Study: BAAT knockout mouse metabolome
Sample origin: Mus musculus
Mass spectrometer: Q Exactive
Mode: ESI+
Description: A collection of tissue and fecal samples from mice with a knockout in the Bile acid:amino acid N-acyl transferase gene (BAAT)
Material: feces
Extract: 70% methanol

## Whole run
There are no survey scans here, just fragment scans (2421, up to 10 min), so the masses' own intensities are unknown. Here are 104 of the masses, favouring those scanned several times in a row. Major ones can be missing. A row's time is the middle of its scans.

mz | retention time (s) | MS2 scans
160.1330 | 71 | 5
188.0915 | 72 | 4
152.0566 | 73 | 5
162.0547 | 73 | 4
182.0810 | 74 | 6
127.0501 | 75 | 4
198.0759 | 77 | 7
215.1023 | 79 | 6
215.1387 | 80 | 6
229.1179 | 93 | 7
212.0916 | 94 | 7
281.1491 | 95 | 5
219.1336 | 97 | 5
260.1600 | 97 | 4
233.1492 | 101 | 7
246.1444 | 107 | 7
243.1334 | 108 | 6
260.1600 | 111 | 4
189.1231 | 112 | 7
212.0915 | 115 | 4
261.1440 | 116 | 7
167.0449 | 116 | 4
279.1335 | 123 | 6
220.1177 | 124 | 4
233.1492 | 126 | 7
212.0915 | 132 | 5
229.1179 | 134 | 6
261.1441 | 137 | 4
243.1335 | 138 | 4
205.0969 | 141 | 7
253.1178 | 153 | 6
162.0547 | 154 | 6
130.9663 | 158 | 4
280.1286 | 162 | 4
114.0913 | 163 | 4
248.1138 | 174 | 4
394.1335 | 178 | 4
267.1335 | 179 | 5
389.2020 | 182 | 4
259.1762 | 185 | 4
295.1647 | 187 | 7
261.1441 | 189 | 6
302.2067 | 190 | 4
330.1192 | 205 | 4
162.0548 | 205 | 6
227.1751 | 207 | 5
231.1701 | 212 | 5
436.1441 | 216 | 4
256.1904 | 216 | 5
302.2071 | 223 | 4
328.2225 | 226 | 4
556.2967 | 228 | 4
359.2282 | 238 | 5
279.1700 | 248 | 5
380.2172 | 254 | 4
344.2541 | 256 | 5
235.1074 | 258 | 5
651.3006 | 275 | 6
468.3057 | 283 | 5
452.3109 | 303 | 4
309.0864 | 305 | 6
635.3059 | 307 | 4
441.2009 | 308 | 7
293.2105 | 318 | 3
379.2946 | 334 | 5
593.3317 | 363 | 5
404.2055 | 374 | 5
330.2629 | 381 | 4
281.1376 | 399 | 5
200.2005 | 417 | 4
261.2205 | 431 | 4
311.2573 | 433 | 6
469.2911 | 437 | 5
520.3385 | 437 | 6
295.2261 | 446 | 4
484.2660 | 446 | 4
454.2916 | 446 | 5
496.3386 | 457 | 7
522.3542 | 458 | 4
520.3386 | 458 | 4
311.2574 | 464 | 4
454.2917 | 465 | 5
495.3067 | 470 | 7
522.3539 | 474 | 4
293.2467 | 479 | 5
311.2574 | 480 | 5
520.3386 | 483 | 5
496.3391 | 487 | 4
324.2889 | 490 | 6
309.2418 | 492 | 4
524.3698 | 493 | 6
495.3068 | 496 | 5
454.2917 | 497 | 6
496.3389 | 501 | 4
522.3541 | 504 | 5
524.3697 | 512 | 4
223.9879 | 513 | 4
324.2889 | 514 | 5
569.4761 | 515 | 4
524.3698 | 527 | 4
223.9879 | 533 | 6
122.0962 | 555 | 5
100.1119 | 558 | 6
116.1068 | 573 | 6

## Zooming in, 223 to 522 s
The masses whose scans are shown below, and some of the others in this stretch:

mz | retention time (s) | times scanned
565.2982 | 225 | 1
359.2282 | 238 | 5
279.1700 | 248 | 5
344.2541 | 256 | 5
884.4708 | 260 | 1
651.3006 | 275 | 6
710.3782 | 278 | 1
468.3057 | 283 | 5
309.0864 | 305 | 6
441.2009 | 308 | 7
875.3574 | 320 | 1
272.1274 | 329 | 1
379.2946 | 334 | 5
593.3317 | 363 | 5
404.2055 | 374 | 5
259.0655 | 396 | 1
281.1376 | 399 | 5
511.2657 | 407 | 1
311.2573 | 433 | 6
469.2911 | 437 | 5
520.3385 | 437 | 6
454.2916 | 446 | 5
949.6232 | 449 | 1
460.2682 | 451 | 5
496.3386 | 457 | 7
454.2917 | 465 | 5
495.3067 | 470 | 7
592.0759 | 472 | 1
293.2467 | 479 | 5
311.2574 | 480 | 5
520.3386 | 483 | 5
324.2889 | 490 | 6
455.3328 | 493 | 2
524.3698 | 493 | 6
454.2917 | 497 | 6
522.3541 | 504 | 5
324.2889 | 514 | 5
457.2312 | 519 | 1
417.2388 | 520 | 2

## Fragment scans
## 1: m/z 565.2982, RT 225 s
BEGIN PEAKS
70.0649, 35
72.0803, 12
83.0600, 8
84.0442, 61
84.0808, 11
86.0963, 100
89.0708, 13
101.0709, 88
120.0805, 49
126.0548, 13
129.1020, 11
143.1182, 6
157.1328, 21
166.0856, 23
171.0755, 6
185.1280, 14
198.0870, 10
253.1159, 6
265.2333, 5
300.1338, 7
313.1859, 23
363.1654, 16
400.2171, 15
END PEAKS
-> Ion C26H41N6O8+, likely [M+H]+ of C26H40N6O8; structure open. Likely class: Carboxylic acids and derivatives. This scan alone may not settle the call.
Peaks:
  70.0649 C4H8N+
  72.0803 C4H10N+
  83.0600 C4H7N2+
  84.0442 C4H6NO+
  84.0808 C5H10N+
  86.0963 C5H12N+
  89.0708 C3H9N2O+
  101.0709 C4H9N2O+
  120.0805 C8H10N+
  126.0548 C6H8NO2+
  129.1020 C6H13N2O+
  143.1182 C7H15N2O+
  157.1328 C8H17N2O+
  166.0856 C9H12NO2+
  171.0755 C7H11N2O3+
  185.1280 C9H17N2O2+
  198.0870 C8H12N3O3+
  265.2333 C10H29N6O2+
  300.1338 C16H18N3O3+
  363.1654 C17H23N4O5+
  400.2171 C17H30N5O6+

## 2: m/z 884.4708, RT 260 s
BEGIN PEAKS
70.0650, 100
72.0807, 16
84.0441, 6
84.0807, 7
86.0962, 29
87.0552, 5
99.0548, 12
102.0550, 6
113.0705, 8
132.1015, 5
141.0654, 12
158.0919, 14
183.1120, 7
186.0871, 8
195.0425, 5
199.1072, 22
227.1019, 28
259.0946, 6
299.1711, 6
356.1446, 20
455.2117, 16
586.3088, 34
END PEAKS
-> Ion C39H66N9O14+, likely [M+H]+ of C39H65N9O14; structure open. Likely class: Carboxylic acids and derivatives.
Peaks:
  70.0650 C4H8N+
  72.0807 C4H10N+
  84.0441 C4H6NO+
  84.0807 C5H10N+
  86.0962 C5H12N+
  87.0552 C3H7N2O+
  99.0548 C4H7N2O+
  102.0550 C4H8NO2+
  113.0705 C5H9N2O+
  132.1015 C6H14NO2+
  141.0654 C6H9N2O2+
  158.0919 C6H12N3O2+
  183.1120 C9H15N2O2+
  186.0871 C7H12N3O3+
  199.1072 C9H15N2O3+
  227.1019 C10H15N2O4+

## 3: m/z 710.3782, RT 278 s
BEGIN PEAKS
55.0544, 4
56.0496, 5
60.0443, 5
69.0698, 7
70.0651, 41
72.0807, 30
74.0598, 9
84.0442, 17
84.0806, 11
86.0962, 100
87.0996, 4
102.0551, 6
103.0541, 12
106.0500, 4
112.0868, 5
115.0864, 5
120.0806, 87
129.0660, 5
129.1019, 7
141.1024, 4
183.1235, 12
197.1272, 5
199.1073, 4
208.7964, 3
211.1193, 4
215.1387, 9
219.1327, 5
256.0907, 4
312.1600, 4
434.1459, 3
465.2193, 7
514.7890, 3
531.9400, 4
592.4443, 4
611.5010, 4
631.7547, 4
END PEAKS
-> By mass alone: 129.1019 C6H13N2O+, 129.0660 C5H9N2O2+, 120.0806 C8H10N+, 103.0541 C8H7+, 102.0551 C4H8NO2+, 86.0962 C5H12N+, 84.0806 C5H10N+, 84.0442 C4H6NO+, 74.0598 C3H8NO+, 72.0807 C4H10N+, 70.0651 C4H8N+, 69.0698 C5H9+, 60.0443 C2H6NO+. Often a marker: 120.0806 (phenylalanine immonium), 86.0962 (leucine or isoleucine immonium), 84.0442 (glutamate or glutamine fragment); isomers are possible. Candidate ion formulas, none certain: C42H52N3O7+, score 0.10.

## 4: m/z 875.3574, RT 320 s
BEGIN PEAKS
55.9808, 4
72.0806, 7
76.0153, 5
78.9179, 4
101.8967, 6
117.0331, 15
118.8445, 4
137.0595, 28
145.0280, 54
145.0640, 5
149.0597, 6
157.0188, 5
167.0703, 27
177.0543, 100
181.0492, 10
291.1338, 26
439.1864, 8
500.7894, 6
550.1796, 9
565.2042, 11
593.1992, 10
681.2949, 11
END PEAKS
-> By mass alone: 167.0703 C9H11O3+, 137.0595 C8H9O2+, 72.0806 C4H10N+.

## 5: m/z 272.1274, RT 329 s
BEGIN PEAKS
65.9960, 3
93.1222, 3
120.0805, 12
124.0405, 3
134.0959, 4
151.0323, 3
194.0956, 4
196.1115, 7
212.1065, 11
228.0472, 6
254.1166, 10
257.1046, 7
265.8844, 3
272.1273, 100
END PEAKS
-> Best ion formula, uncertain: C16H18NO3+. The call may need more than this one scan.
Peaks:
  120.0805 C8H10N+
  134.0959 C9H12N+
  194.0956 C14H12N+
  196.1115 C14H14N+
  212.1065 C14H14NO+
  254.1166 C16H16NO2+
  257.1046 C15H15NO3+•
  272.1273 C16H18NO3+ (precursor)

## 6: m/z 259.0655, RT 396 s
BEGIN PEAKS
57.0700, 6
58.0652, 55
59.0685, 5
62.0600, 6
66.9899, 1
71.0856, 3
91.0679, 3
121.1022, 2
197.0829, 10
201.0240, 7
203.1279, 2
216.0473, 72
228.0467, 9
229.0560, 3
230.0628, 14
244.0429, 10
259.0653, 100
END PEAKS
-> By mass alone: 62.0600 C2H8NO+, 58.0652 C3H8N+, 57.0700 C4H9+. Candidate ion formulas, none certain: C11H16ClN2OS+, score 0.38.

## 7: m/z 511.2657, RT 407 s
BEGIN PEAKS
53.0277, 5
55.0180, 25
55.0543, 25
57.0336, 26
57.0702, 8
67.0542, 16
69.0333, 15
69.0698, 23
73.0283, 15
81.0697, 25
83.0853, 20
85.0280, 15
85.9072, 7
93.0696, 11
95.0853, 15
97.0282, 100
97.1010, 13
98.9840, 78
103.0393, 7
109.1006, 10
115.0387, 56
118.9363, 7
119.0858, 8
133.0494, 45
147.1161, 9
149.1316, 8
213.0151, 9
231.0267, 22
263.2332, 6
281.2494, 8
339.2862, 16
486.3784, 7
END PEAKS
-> By mass alone: 147.1161 C11H15+, 133.0494 C5H9O4+, 119.0858 C9H11+, 115.0387 C5H7O3+, 109.1006 C8H13+, 103.0393 C4H7O3+, 97.1010 C7H13+, 97.0282 C5H5O2+, 95.0853 C7H11+, 93.0696 C7H9+, 85.0280 C4H5O2+, 83.0853 C6H11+, 81.0697 C6H9+, 73.0283 C3H5O2+, 69.0698 C5H9+, 69.0333 C4H5O+, 67.0542 C5H7+, 57.0702 C4H9+, 57.0336 C3H5O+, 55.0543 C4H7+, 55.0180 C3H3O+. Candidate ion formulas, none certain: C23H44O10P+, score 0.44; C28H40NaO7+, score 0.17.

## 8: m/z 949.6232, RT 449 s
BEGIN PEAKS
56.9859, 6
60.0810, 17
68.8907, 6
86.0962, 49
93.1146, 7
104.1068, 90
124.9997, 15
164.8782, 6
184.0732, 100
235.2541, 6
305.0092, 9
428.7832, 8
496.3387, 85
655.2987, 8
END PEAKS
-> By mass alone: 104.1068 C5H14NO+, 86.0962 C5H12N+, 60.0810 C3H10N+. Often a marker: 104.1068 (choline); isomers are possible.

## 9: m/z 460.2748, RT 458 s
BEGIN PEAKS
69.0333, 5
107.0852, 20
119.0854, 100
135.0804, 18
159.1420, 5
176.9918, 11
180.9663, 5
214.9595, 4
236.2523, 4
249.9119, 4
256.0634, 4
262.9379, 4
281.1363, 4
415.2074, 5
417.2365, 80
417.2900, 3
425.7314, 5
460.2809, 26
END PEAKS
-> By mass alone: 135.0804 C9H11O+, 119.0854 C9H11+, 107.0852 C8H11+, 69.0333 C4H5O+.

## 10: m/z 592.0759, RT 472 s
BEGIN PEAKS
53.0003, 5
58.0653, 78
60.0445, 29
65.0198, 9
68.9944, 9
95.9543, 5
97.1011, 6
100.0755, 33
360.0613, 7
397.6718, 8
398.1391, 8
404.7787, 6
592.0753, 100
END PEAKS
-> By mass alone: 100.0755 C5H10NO+, 97.1011 C7H13+, 60.0445 C2H6NO+, 58.0653 C3H8N+.

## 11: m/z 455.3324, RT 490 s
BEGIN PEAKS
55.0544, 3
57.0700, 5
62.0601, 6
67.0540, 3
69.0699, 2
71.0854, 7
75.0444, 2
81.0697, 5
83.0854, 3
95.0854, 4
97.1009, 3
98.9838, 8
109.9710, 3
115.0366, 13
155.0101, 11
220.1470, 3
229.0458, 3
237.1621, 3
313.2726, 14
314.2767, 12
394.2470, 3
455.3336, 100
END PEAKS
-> Ion C24H48NaO6+, likely [M+Na]+ of C24H48O6; structure open.
Candidates for C24H48O6 [M+Na]+, with the chance of each:
  3-(2,3-Dihydroxypropoxy)-2-hydroxypropyl stearate, CCCCCCCCCCCCCCCCCC(=O)OCC(O)COCC(O)CO: 6%
  CCCCCCCCCCCCCCCCCC(=O)OC(CO)COCC(O)CO: 5%
  CC(C)CCCCCCCCCCCCCCC(=O)OCC(O)COCC(O)CO: 4%
  [2-(2,3-dihydroxypropoxy)-3-hydroxypropyl] octadecanoate, CCCCCCCCCCCCCCCCCC(=O)OCC(CO)OCC(O)CO: 4%
  something else: 81%
Peaks:
  55.0544 C4H7+
  57.0700 C4H9+
  67.0540 C5H7+
  69.0699 C5H9+
  71.0854 C5H11+
  75.0444 C3H7O2+
  81.0697 C6H9+
  83.0854 C6H11+
  95.0854 C7H11+
  97.1009 C7H13+
  115.0366 C3H8NaO3+
  313.2726 C19H37O3+
  455.3336 C24H48NaO6+ (precursor)

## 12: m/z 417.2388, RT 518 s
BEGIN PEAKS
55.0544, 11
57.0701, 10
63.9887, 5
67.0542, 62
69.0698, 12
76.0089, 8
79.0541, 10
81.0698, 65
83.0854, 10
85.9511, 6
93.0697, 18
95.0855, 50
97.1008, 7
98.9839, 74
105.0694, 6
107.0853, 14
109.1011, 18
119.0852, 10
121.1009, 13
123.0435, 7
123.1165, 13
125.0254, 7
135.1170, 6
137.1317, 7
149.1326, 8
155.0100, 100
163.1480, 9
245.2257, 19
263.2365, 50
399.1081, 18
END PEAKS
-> Best ion formula, uncertain: C21H38O6P+.
Candidates for C21H37O6P [M+H]+, with the chance of each:
  CPA(18:2(9Z,12Z)/0:0), CCCCCC=CCC=CCCCCCCCC(=O)OCC1COP(=O)(O)O1: 43%
  something else: 57%
Peaks:
  55.0544 C4H7+
  57.0701 C4H9+
  67.0542 C5H7+
  69.0698 C5H9+
  79.0541 C6H7+
  81.0698 C6H9+
  83.0854 C6H11+
  93.0697 C7H9+
  95.0855 C7H11+
  97.1008 C7H13+
  98.9839 H4O4P+
  105.0694 C8H9+
  107.0853 C8H11+
  109.1011 C8H13+
  119.0852 C9H11+
  121.1009 C9H13+
  123.0435 C7H7O2+
  123.1165 C9H15+
  135.1170 C10H15+
  137.1317 C10H17+
  149.1326 C11H17+
  155.0100 C3H8O5P+
  163.1480 C12H19+
  245.2257 C18H29+
  263.2365 C18H31O+

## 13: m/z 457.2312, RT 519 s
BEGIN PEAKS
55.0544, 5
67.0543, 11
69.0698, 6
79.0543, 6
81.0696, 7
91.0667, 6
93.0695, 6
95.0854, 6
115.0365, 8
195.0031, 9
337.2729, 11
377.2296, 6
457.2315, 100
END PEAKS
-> Best ion formula, uncertain: C21H39NaO7P+.
Peaks:
  55.0544 C4H7+
  67.0543 C5H7+
  69.0698 C5H9+
  79.0543 C6H7+
  81.0696 C6H9+
  93.0695 C7H9+
  95.0854 C7H11+
  115.0365 C3H8NaO3+
  195.0031 C3H9NaO6P+
  457.2315 C21H39NaO7P+ (precursor)

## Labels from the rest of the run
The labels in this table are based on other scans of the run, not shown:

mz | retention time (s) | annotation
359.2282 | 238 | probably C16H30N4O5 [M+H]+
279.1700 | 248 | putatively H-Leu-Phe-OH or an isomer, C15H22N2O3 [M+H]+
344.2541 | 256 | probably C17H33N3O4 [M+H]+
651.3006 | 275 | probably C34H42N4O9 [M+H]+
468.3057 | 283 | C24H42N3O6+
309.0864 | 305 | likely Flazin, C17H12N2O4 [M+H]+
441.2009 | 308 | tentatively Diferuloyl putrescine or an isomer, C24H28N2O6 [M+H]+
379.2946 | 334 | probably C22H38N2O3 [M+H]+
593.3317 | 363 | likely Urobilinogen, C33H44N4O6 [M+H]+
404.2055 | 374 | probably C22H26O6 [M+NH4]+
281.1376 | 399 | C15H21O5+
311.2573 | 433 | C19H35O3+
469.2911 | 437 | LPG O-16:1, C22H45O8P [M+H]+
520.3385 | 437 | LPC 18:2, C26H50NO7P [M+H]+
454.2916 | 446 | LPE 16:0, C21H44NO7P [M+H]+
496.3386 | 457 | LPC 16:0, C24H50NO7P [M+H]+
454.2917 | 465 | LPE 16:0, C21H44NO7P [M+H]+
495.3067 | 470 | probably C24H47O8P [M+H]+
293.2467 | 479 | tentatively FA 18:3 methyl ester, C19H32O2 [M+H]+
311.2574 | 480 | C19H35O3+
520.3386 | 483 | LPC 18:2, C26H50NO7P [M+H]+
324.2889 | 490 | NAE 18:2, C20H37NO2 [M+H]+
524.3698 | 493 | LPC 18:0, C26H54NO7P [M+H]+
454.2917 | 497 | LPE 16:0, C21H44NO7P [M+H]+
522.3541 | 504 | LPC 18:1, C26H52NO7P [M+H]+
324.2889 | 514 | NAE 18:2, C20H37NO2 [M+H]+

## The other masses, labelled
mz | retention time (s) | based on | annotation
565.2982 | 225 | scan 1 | probably C26H40N6O8 [M+H]+
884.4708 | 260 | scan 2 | probably C39H65N9O14 [M+H]+
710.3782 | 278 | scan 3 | unlabelled
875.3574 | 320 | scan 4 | unlabelled
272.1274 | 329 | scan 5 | tentatively C16H18NO3+
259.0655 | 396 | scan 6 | unlabelled
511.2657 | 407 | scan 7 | unlabelled
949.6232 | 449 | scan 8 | unlabelled
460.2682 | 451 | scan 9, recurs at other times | unlabelled (perhaps background, or a peak's tail)
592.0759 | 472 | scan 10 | unlabelled
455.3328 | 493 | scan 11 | probably C24H48O6 [M+Na]+
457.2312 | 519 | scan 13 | tentatively C21H39NaO7P+
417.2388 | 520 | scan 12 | tentatively C21H38O6P+